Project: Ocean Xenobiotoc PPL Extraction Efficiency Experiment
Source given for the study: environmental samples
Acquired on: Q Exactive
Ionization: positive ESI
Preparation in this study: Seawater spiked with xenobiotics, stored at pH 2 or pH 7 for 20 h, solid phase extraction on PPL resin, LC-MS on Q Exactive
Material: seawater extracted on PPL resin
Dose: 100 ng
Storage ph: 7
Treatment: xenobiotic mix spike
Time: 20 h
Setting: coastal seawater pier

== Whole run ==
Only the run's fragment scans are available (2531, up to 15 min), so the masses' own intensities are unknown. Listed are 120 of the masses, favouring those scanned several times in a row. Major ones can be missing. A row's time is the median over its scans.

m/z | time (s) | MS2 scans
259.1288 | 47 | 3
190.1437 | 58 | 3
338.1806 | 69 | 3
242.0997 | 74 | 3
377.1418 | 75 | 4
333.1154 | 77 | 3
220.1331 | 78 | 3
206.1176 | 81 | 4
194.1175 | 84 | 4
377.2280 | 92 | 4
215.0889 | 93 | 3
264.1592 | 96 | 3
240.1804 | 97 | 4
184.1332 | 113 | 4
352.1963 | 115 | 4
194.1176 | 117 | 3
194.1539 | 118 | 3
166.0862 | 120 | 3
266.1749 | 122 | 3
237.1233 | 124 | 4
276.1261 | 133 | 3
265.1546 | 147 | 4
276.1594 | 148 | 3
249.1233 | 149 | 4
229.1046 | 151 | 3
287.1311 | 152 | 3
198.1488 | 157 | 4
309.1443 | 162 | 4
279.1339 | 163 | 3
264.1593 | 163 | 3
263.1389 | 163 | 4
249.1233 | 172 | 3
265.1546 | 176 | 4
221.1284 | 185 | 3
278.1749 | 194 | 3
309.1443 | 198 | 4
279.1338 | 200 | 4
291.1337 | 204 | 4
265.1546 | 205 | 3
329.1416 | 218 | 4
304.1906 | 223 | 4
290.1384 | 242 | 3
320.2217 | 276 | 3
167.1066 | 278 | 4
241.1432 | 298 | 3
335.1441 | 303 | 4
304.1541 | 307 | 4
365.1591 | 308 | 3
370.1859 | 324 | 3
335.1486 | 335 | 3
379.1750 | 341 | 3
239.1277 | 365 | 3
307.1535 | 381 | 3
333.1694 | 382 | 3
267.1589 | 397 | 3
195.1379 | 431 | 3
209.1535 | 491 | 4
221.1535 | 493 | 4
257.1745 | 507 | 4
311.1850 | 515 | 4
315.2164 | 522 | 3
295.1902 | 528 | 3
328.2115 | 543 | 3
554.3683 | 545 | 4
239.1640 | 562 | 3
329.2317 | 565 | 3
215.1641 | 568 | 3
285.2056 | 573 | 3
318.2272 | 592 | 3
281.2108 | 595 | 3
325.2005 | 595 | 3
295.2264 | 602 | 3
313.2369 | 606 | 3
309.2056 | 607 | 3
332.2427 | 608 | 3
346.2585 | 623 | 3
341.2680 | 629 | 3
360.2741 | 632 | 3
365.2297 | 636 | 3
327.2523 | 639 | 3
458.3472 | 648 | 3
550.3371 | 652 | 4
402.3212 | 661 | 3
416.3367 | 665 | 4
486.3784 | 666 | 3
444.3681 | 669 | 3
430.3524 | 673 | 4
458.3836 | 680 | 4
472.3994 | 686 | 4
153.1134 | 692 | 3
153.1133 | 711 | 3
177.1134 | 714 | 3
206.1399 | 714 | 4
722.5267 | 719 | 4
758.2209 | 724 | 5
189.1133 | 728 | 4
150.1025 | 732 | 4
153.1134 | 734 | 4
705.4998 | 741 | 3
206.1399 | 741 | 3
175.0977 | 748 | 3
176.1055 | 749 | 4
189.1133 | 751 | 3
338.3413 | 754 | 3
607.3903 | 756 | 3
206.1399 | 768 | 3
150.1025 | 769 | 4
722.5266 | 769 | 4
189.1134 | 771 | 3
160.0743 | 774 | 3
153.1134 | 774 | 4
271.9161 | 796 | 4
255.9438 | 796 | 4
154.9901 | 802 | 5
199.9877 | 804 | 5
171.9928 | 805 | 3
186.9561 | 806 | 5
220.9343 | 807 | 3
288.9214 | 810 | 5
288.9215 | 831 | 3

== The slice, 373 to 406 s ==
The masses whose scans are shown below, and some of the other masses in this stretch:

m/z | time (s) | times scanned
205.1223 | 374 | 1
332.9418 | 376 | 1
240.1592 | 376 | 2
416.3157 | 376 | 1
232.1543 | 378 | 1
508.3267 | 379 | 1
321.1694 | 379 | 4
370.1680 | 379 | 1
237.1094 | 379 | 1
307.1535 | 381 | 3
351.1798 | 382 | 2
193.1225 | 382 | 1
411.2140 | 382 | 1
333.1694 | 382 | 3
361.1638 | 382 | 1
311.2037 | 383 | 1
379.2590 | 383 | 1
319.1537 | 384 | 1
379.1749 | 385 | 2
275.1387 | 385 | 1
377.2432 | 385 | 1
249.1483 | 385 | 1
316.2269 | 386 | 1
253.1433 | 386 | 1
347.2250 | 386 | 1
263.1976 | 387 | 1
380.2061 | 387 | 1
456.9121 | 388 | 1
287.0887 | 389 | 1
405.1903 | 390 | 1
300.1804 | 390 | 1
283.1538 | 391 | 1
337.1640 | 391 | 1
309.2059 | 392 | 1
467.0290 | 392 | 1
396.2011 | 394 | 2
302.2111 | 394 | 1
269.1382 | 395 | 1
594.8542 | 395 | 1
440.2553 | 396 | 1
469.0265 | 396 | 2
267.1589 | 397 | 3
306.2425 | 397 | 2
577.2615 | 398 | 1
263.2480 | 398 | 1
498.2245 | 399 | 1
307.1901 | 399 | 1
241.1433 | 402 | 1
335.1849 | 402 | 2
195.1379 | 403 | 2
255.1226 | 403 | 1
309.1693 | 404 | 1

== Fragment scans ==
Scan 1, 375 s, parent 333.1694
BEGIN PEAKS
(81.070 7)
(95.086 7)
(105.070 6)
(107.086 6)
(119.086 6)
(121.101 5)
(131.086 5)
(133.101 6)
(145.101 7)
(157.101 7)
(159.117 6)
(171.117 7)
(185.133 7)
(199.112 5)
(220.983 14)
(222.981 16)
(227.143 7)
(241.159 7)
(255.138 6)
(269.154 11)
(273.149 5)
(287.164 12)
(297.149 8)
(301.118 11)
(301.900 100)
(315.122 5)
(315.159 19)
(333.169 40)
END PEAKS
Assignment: Composition C19H25O5+; not identified further. Some main peaks are unassigned, so the spectrum may be mixed.

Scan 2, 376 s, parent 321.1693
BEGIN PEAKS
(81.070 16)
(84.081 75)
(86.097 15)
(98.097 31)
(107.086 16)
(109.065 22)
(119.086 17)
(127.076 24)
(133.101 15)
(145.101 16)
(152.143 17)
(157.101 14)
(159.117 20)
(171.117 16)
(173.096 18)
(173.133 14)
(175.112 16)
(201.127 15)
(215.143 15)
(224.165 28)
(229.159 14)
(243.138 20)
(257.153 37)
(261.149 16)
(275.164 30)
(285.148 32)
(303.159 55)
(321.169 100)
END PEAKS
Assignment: Mass differences fit H2O to 303.159, 2 H2O to 285.148, CH2O2 to 275.164, CH2O2 + H2O to 257.153. Low-mass fragments fit 173.133 C13H17+, 171.117 C13H15+, 159.117 C12H15+, 157.101 C12H13+, 145.101 C11H13+, 127.076 C7H11O2+, 119.086 C9H11+, 109.065 C7H9O+, 107.086 C8H11+, 98.097 C6H12N+, 86.097 C5H12N+, 84.081 C5H10N+, 81.070 C6H9+. Possible markers: 86.097 (leucine or isoleucine immonium), 84.081 (lysine or pipecolate immonium). No formula scored well. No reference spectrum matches.

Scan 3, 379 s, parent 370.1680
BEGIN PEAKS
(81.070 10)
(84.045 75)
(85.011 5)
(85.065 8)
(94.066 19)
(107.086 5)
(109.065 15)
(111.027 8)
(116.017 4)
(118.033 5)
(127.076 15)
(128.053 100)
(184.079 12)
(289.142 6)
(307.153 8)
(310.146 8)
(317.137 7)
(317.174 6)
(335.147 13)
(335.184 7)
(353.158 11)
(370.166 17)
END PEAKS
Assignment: C18H28NO5S+; most likely C18H27NO5S as [M+H]+. No structure assigned.
Peaks:
  m/z 81.070 C6H9+
  m/z 84.045 C4H6NO+
  m/z 85.011 C4H5S+
  m/z 85.065 C5H9O+
  m/z 94.066 C6H8N+
  m/z 107.086 C8H11+
  m/z 109.065 C7H9O+
  m/z 111.027 C6H7S+
  m/z 116.017 C4H6NOS+
  m/z 118.033 C4H8NOS+
  m/z 127.076 C7H11O2+
  m/z 128.053 C6H10NS+
  m/z 184.079 C9H14NOS+
  m/z 370.166 C18H28NO5S+ (precursor)

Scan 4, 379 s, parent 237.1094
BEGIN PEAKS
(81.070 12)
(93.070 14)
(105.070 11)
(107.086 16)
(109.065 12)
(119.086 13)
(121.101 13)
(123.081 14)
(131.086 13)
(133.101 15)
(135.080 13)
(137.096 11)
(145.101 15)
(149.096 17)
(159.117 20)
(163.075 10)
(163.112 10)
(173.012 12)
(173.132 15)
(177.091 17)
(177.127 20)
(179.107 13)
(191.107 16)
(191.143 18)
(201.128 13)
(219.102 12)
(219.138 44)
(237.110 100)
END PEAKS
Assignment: Best ion formula, uncertain: C11H18NaO4+.
Peaks:
  m/z 81.070 C6H9+
  m/z 93.070 C7H9+
  m/z 105.070 C8H9+
  m/z 107.086 C8H11+
  m/z 109.065 C7H9O+
  m/z 119.086 C9H11+
  m/z 123.081 C8H11O+
  m/z 131.086 C10H11+
  m/z 135.080 C9H11O+
  m/z 137.096 C9H13O+
  m/z 145.101 C11H13+
  m/z 149.096 C10H13O+
  m/z 163.075 C10H11O2+
  m/z 163.112 C11H15O+
  m/z 177.091 C11H13O2+
  m/z 179.107 C11H15O2+
  m/z 237.110 C11H18NaO4+ (precursor)

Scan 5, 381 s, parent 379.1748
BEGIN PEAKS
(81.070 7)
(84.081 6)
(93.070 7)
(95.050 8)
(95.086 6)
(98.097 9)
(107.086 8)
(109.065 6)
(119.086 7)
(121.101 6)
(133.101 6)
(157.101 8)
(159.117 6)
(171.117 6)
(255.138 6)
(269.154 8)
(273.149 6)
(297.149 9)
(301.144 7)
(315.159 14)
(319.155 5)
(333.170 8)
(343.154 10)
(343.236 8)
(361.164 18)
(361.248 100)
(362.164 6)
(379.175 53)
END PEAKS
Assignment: C20H27O7+; most likely C20H26O7 as [M+H]+. No structure assigned.

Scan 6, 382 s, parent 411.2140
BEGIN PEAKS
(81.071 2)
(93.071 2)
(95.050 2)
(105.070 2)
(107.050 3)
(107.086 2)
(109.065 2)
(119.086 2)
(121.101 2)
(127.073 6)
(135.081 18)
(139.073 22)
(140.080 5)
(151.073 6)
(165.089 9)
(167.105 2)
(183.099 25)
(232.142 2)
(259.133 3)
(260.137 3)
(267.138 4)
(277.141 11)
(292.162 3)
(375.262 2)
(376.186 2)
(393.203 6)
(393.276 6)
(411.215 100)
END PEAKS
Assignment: C21H27N6O3+; most likely C21H26N6O3 as [M+H]+. No structure assigned. Class: Benzene and substituted derivatives.
Peaks:
  m/z 81.071 C6H9+
  m/z 93.071 C7H9+
  m/z 95.050 C6H7O+
  m/z 105.070 C8H9+
  m/z 107.050 C7H7O+
  m/z 107.086 C8H11+
  m/z 109.065 C7H9O+
  m/z 119.086 C9H11+
  m/z 135.081 C9H11O+
  m/z 165.089 C6H9N6+
  m/z 167.105 C6H11N6+
  m/z 183.099 C6H11N6O+
  m/z 277.141 C12H17N6O2+
  m/z 411.215 C21H27N6O3+ (precursor)
Ranked candidates for C21H26N6O3 [M+H]+:
  CC(C)(c1ccc(O)cc1)c1ccc(OCC(O)CNc2nc(N)nc(N)n2)cc1 (in silico) 21%
  other 79%

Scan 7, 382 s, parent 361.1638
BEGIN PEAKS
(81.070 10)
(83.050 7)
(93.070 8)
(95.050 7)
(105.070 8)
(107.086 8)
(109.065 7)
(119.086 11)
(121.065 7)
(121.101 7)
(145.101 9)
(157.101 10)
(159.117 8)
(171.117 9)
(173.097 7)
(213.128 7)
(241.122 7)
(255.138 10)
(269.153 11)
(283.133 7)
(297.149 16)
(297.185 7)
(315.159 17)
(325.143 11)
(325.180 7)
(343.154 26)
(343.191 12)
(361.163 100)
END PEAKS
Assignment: Appears at about the same time as scan 5, and together they fit one molecule, C20H26O7, as [M+H]+ there and [M+H-H2O]+ here. From this scan alone: Best ion formula, uncertain: C18H26NaO6+.
Peaks:
  m/z 81.070 C6H9+
  m/z 83.050 C5H7O+
  m/z 93.070 C7H9+
  m/z 95.050 C6H7O+
  m/z 105.070 C8H9+
  m/z 107.086 C8H11+
  m/z 109.065 C7H9O+
  m/z 119.086 C9H11+
  m/z 121.065 C8H9O+
  m/z 145.101 C11H13+
  m/z 157.101 C12H13+
  m/z 159.117 C12H15+
  m/z 171.117 C13H15+
  m/z 173.097 C12H13O+
  m/z 213.128 C15H17O+
  m/z 255.138 C17H19O2+
  m/z 269.153 C18H21O2+
  m/z 283.133 C18H19O3+
  m/z 361.163 C18H26NaO6+ (precursor)

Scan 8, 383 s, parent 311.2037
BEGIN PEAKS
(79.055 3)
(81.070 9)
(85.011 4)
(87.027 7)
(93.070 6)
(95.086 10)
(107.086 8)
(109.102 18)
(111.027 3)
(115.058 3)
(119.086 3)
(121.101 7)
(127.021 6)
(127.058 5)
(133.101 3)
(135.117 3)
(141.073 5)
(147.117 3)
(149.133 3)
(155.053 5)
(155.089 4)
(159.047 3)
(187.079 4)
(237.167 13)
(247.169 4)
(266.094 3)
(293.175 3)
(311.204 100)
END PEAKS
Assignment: Low-mass fragments fit 149.133 C11H17+, 147.117 C11H15+, 135.117 C10H15+, 119.086 C9H11+, 109.102 C8H13+, 107.086 C8H11+, 95.086 C7H11+, 93.070 C7H9+, 81.070 C6H9+, 79.055 C6H7+. No formula scored well. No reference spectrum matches.

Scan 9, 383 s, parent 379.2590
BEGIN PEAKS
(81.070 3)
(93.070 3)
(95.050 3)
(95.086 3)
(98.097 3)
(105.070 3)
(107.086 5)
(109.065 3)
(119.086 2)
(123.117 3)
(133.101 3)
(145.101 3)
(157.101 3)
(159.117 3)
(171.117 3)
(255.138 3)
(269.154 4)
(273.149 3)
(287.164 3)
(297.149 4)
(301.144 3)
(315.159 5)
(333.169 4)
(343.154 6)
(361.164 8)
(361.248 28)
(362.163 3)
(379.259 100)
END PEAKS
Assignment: Best ion formula, uncertain: C21H35N2O4+.

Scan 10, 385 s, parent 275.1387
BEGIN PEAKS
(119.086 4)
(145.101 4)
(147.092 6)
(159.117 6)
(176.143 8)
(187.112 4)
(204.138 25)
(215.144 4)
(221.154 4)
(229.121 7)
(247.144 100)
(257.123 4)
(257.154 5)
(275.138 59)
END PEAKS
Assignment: Mass differences fit CO to 247.144. Formula candidates: C15H19N2O3+, score 0.69. If right, neutral C15H18N2O3, [M+H]+. If C15H19N2O3+: assigned ions: 247.144 C14H19N2O2+, 204.138 C13H18NO+, 187.112 C13H15O+, 176.143 C12H18N+, 159.117 C12H15+, 147.092 C9H11N2+, 145.101 C11H13+, 119.086 C9H11+. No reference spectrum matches.

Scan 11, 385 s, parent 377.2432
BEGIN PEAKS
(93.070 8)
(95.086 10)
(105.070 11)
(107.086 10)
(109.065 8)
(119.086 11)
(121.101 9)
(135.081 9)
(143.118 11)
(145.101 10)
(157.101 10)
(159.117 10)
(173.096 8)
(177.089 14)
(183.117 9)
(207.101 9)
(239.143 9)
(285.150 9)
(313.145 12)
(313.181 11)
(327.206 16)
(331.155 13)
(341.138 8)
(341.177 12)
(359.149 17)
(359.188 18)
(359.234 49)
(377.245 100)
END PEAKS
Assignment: C21H33N2O4+; most likely C21H32N2O4 as [M+H]+. No structure assigned.
Peaks:
  m/z 93.070 C7H9+
  m/z 95.086 C7H11+
  m/z 105.070 C8H9+
  m/z 107.086 C8H11+
  m/z 109.065 C7H9O+
  m/z 119.086 C9H11+
  m/z 135.081 C9H11O+
  m/z 143.118 C7H15N2O+
  m/z 145.101 C11H13+
  m/z 157.101 C12H13+
  m/z 159.117 C12H15+
  m/z 173.096 C12H13O+
  m/z 183.117 C14H15+
  m/z 285.150 C18H21O3+
  m/z 313.181 C20H25O3+
  m/z 359.234 C21H31N2O3+ (loss of H2O)
  m/z 377.245 C21H33N2O4+ (precursor)

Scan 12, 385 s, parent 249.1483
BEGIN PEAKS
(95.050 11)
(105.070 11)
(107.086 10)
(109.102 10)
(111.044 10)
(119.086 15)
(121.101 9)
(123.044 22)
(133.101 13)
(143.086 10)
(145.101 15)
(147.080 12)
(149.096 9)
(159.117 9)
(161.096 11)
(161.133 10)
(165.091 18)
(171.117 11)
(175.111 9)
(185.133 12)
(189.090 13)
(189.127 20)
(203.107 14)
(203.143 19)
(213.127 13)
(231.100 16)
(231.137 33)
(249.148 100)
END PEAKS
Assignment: C15H21O3+; most likely C15H20O3 as [M+H]+. No structure assigned. Class: Prenol lipids.
Peaks:
  m/z 95.050 C6H7O+
  m/z 105.070 C8H9+
  m/z 107.086 C8H11+
  m/z 109.102 C8H13+
  m/z 111.044 C6H7O2+
  m/z 119.086 C9H11+
  m/z 123.044 C7H7O2+
  m/z 143.086 C11H11+
  m/z 145.101 C11H13+
  m/z 147.080 C10H11O+
  m/z 149.096 C10H13O+
  m/z 159.117 C12H15+ (loss of C3H6O3)
  m/z 161.096 C11H13O+ (loss of C4H8O2)
  m/z 161.133 C12H17+ (loss of C3H4O3)
  m/z 165.091 C10H13O2+ (loss of C5H8O)
  m/z 171.117 C13H15+ (loss of C2H6O3)
  m/z 175.111 C12H15O+ (loss of C3H6O2)
  m/z 185.133 C14H17+ (loss of CH2O2 + H2O)
  m/z 189.127 C13H17O+ (loss of C2H4O2)
  m/z 203.107 C13H15O2+ (loss of C2H6O)
  m/z 203.143 C14H19O+ (loss of CH2O2)
  m/z 213.127 C15H17O+ (loss of 2 H2O)
  m/z 249.148 C15H21O3+ (precursor)

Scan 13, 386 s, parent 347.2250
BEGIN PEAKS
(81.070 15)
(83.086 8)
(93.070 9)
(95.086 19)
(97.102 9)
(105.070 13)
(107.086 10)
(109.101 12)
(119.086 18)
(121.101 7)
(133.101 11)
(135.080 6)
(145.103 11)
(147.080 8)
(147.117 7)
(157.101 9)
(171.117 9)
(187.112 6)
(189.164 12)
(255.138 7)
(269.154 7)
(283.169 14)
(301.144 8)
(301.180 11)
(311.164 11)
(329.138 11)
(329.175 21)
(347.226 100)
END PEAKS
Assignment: Low-mass fragments fit 157.101 C12H13+, 147.117 C11H15+, 135.080 C9H11O+, 119.086 C9H11+, 109.101 C8H13+, 107.086 C8H11+, 105.070 C8H9+, 97.102 C7H13+, 95.086 C7H11+, 93.070 C7H9+, 83.086 C6H11+, 81.070 C6H9+. No formula scored well. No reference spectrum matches.

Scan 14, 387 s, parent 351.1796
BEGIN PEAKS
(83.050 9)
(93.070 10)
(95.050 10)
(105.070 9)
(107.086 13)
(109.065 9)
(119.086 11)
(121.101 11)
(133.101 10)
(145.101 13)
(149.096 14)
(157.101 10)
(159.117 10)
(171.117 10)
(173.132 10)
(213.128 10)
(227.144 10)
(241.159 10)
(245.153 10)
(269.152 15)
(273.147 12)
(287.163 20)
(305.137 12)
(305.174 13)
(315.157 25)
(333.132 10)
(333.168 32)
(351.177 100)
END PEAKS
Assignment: Mass differences fit C6H12O6 to 171.117. Low-mass fragments fit 171.117 C13H15+, 159.117 C12H15+, 157.101 C12H13+, 149.096 C10H13O+, 145.101 C11H13+, 119.086 C9H11+, 109.065 C7H9O+, 107.086 C8H11+, 105.070 C8H9+, 95.050 C6H7O+, 93.070 C7H9+, 83.050 C5H7O+. No formula scored well. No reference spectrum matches.

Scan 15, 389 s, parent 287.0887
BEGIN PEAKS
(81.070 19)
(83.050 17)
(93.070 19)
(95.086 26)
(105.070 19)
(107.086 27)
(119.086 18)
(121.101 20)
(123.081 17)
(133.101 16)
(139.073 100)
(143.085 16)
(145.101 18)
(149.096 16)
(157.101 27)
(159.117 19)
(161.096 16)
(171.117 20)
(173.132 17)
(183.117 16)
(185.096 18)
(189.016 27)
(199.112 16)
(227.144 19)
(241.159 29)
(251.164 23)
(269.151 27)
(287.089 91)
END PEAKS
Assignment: Best ion formula, uncertain: C14H16NaO5+.
Peaks:
  m/z 81.070 C6H9+
  m/z 83.050 C5H7O+
  m/z 93.070 C7H9+
  m/z 95.086 C7H11+
  m/z 105.070 C8H9+
  m/z 107.086 C8H11+
  m/z 119.086 C9H11+
  m/z 123.081 C8H11O+
  m/z 139.073 C6H12NaO2+
  m/z 143.085 C11H11+
  m/z 145.101 C11H13+
  m/z 149.096 C10H13O+
  m/z 157.101 C12H13+
  m/z 159.117 C12H15+
  m/z 161.096 C11H13O+
  m/z 185.096 C13H13O+
  m/z 189.016 C8H6NaO4+ (loss of C6H10O)
  m/z 287.089 C14H16NaO5+ (precursor)

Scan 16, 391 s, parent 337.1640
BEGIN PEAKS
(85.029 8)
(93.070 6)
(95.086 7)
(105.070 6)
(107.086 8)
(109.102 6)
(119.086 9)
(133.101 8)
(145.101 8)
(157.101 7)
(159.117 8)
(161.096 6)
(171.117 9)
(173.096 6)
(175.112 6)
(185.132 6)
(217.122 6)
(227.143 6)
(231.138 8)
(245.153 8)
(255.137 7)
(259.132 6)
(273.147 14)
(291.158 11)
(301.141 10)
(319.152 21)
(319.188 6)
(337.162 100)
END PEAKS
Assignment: Mass differences fit CH2O2 to 291.158, C6H10O5 to 175.112, C6H12O6 to 157.101. Low-mass fragments fit 161.096 C11H13O+, 159.117 C12H15+, 157.101 C12H13+, 145.101 C11H13+, 119.086 C9H11+, 109.102 C8H13+, 107.086 C8H11+, 105.070 C8H9+, 95.086 C7H11+, 93.070 C7H9+, 85.029 C4H5O2+. No formula scored well. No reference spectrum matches.

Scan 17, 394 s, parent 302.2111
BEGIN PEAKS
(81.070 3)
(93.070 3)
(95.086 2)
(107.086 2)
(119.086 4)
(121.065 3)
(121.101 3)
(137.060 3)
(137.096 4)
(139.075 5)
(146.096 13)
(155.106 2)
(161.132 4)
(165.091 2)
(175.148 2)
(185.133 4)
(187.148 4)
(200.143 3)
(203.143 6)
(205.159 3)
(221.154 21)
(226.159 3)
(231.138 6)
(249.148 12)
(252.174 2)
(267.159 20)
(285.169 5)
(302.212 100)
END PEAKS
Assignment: Best ion formula, uncertain: C19H28NO2+.
Peaks:
  m/z 81.070 C6H9+
  m/z 93.070 C7H9+
  m/z 95.086 C7H11+
  m/z 107.086 C8H11+
  m/z 119.086 C9H11+
  m/z 121.065 C8H9O+
  m/z 137.060 C8H9O2+
  m/z 137.096 C9H13O+
  m/z 139.075 C8H11O2+
  m/z 146.096 C10H12N+
  m/z 155.106 C9H15O2+
  m/z 161.132 C12H17+
  m/z 165.091 C10H13O2+
  m/z 175.148 C13H19+
  m/z 185.133 C14H17+
  m/z 187.148 C14H19+
  m/z 200.143 C14H18N+
  m/z 203.143 C14H19O+ (loss of C5H9NO)
  m/z 205.159 C14H21O+ (loss of C5H7NO)
  m/z 221.154 C14H21O2+ (loss of C5H7N)
  m/z 226.159 C16H20N+ (loss of C3H8O2)
  m/z 231.138 C15H19O2+ (loss of C4H9N)
  m/z 302.212 C19H28NO2+ (precursor)

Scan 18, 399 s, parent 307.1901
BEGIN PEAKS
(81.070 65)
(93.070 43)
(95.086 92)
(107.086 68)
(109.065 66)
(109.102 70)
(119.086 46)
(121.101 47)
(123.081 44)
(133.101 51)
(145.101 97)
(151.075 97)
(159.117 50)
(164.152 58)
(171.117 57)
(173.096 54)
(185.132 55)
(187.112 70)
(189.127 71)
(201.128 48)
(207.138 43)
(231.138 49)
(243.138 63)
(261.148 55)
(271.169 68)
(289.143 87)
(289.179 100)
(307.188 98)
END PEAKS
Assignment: Composition C18H27O4+; not identified further.
Peaks:
  m/z 81.070 C6H9+
  m/z 93.070 C7H9+
  m/z 95.086 C7H11+
  m/z 107.086 C8H11+
  m/z 109.065 C7H9O+
  m/z 109.102 C8H13+
  m/z 119.086 C9H11+
  m/z 123.081 C8H11O+
  m/z 145.101 C11H13+
  m/z 151.075 C9H11O2+
  m/z 159.117 C12H15+
  m/z 171.117 C13H15+
  m/z 173.096 C12H13O+
  m/z 185.132 C14H17+
  m/z 187.112 C13H15O+
  m/z 189.127 C13H17O+
  m/z 201.128 C14H17O+
  m/z 207.138 C13H19O2+
  m/z 231.138 C15H19O2+ (loss of C3H8O2)
  m/z 243.138 C16H19O2+
  m/z 307.188 C18H27O4+ (precursor)

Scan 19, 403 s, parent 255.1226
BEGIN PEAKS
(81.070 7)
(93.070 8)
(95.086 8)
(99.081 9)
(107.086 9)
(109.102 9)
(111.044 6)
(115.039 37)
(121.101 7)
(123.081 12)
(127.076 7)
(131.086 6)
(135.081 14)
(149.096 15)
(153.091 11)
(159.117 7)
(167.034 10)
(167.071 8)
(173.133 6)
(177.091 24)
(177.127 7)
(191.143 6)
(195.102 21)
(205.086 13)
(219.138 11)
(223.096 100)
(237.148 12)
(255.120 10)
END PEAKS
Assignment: C13H19O5+; most likely C13H18O5 as [M+H]+. No structure assigned.
Peaks:
  m/z 81.070 C6H9+
  m/z 93.070 C7H9+
  m/z 95.086 C7H11+
  m/z 99.081 C6H11O+
  m/z 107.086 C8H11+
  m/z 109.102 C8H13+
  m/z 111.044 C6H7O2+
  m/z 115.039 C5H7O3+
  m/z 123.081 C8H11O+
  m/z 127.076 C7H11O2+
  m/z 131.086 C10H11+
  m/z 135.081 C9H11O+
  m/z 149.096 C10H13O+
  m/z 153.091 C9H13O2+
  m/z 159.117 C12H15+ (loss of CH4O5)
  m/z 167.034 C8H7O4+ (loss of C5H12O)
  m/z 167.071 C9H11O3+ (loss of C4H8O2)
  m/z 177.091 C11H13O2+ (loss of C2H6O3)
  m/z 177.127 C12H17O+ (loss of CH2O4)
  m/z 195.102 C11H15O3+ (loss of C2H4O2)
  m/z 205.086 C12H13O3+
  m/z 223.096 C12H15O4+ (loss of CH4O)

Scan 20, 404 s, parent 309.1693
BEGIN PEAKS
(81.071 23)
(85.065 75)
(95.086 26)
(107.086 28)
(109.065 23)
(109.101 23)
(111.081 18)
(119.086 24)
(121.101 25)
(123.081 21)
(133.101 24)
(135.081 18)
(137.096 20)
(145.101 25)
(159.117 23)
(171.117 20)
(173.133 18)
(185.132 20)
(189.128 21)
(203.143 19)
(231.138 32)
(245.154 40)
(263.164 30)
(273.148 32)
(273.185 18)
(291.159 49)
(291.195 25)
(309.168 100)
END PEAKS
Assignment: Mass differences fit H2O to 291.159, 2 H2O to 273.148, CH2O2 to 263.164, CH2O2 + H2O to 245.154. Low-mass fragments fit 173.133 C13H17+, 159.117 C12H15+, 145.101 C11H13+, 137.096 C9H13O+, 135.081 C9H11O+, 123.081 C8H11O+, 119.086 C9H11+, 111.081 C7H11O+, 109.101 C8H13+, 109.065 C7H9O+, 107.086 C8H11+, 95.086 C7H11+, 85.065 C5H9O+, 81.071 C6H9+. No formula scored well. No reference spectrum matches.

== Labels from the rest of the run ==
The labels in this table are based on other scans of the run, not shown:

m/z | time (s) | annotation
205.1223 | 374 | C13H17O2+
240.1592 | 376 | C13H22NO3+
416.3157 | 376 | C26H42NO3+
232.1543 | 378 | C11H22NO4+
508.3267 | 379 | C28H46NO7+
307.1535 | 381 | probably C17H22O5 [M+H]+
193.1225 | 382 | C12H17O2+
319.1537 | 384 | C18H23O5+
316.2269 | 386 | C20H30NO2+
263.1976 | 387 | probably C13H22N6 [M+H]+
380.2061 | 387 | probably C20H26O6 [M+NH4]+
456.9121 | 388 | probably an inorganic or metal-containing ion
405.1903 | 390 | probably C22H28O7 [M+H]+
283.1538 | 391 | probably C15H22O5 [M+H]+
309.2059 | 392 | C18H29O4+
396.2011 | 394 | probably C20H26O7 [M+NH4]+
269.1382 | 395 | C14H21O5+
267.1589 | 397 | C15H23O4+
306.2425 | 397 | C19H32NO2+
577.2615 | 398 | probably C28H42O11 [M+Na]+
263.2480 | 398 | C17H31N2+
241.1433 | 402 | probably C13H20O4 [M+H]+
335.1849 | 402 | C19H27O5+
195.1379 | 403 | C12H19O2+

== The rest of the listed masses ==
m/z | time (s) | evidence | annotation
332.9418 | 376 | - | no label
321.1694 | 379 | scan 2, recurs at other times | no label (perhaps background, or a peak's tail)
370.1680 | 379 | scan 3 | probably C18H27NO5S [M+H]+
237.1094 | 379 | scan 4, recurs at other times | tentatively C11H18NaO4+ (perhaps background, or a peak's tail)
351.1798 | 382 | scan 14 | no label
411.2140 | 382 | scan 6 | probably C21H26N6O3 [M+H]+
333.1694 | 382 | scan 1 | probably C19H25O5+ (the spectrum may be mixed)
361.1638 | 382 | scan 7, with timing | tentatively C18H26NaO6+, though it may just be [M+H-H2O]+ of the molecule that gives 379.1749 (C20H26O7)
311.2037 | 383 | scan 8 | no label
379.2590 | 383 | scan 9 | tentatively C21H35N2O4+
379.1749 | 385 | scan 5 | probably C20H26O7 [M+H]+
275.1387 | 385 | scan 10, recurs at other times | no label (perhaps background, or a peak's tail)
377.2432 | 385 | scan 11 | probably C21H32N2O4 [M+H]+
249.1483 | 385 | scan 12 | probably C15H20O3 [M+H]+
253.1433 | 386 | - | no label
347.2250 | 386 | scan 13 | no label
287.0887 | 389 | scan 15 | tentatively C14H16NaO5+
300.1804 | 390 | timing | probably [M+NH4]+ of the molecule that gives 283.1538 (C15H22O5)
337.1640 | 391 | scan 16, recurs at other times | no label (perhaps background, or a peak's tail)
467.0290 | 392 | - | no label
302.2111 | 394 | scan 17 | tentatively C19H28NO2+
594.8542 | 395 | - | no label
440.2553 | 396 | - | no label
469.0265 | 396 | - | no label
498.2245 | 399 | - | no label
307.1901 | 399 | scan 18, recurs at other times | C18H27O4+ (perhaps background, or a peak's tail)
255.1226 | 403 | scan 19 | probably C13H18O5 [M+H]+
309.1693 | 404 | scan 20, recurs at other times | no label (perhaps background, or a peak's tail)

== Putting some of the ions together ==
- At 391 s, 2 masses probably come from one molecule, C15H22O5: 283.1538 [M+H]+ and 300.1804 [M+NH4]+.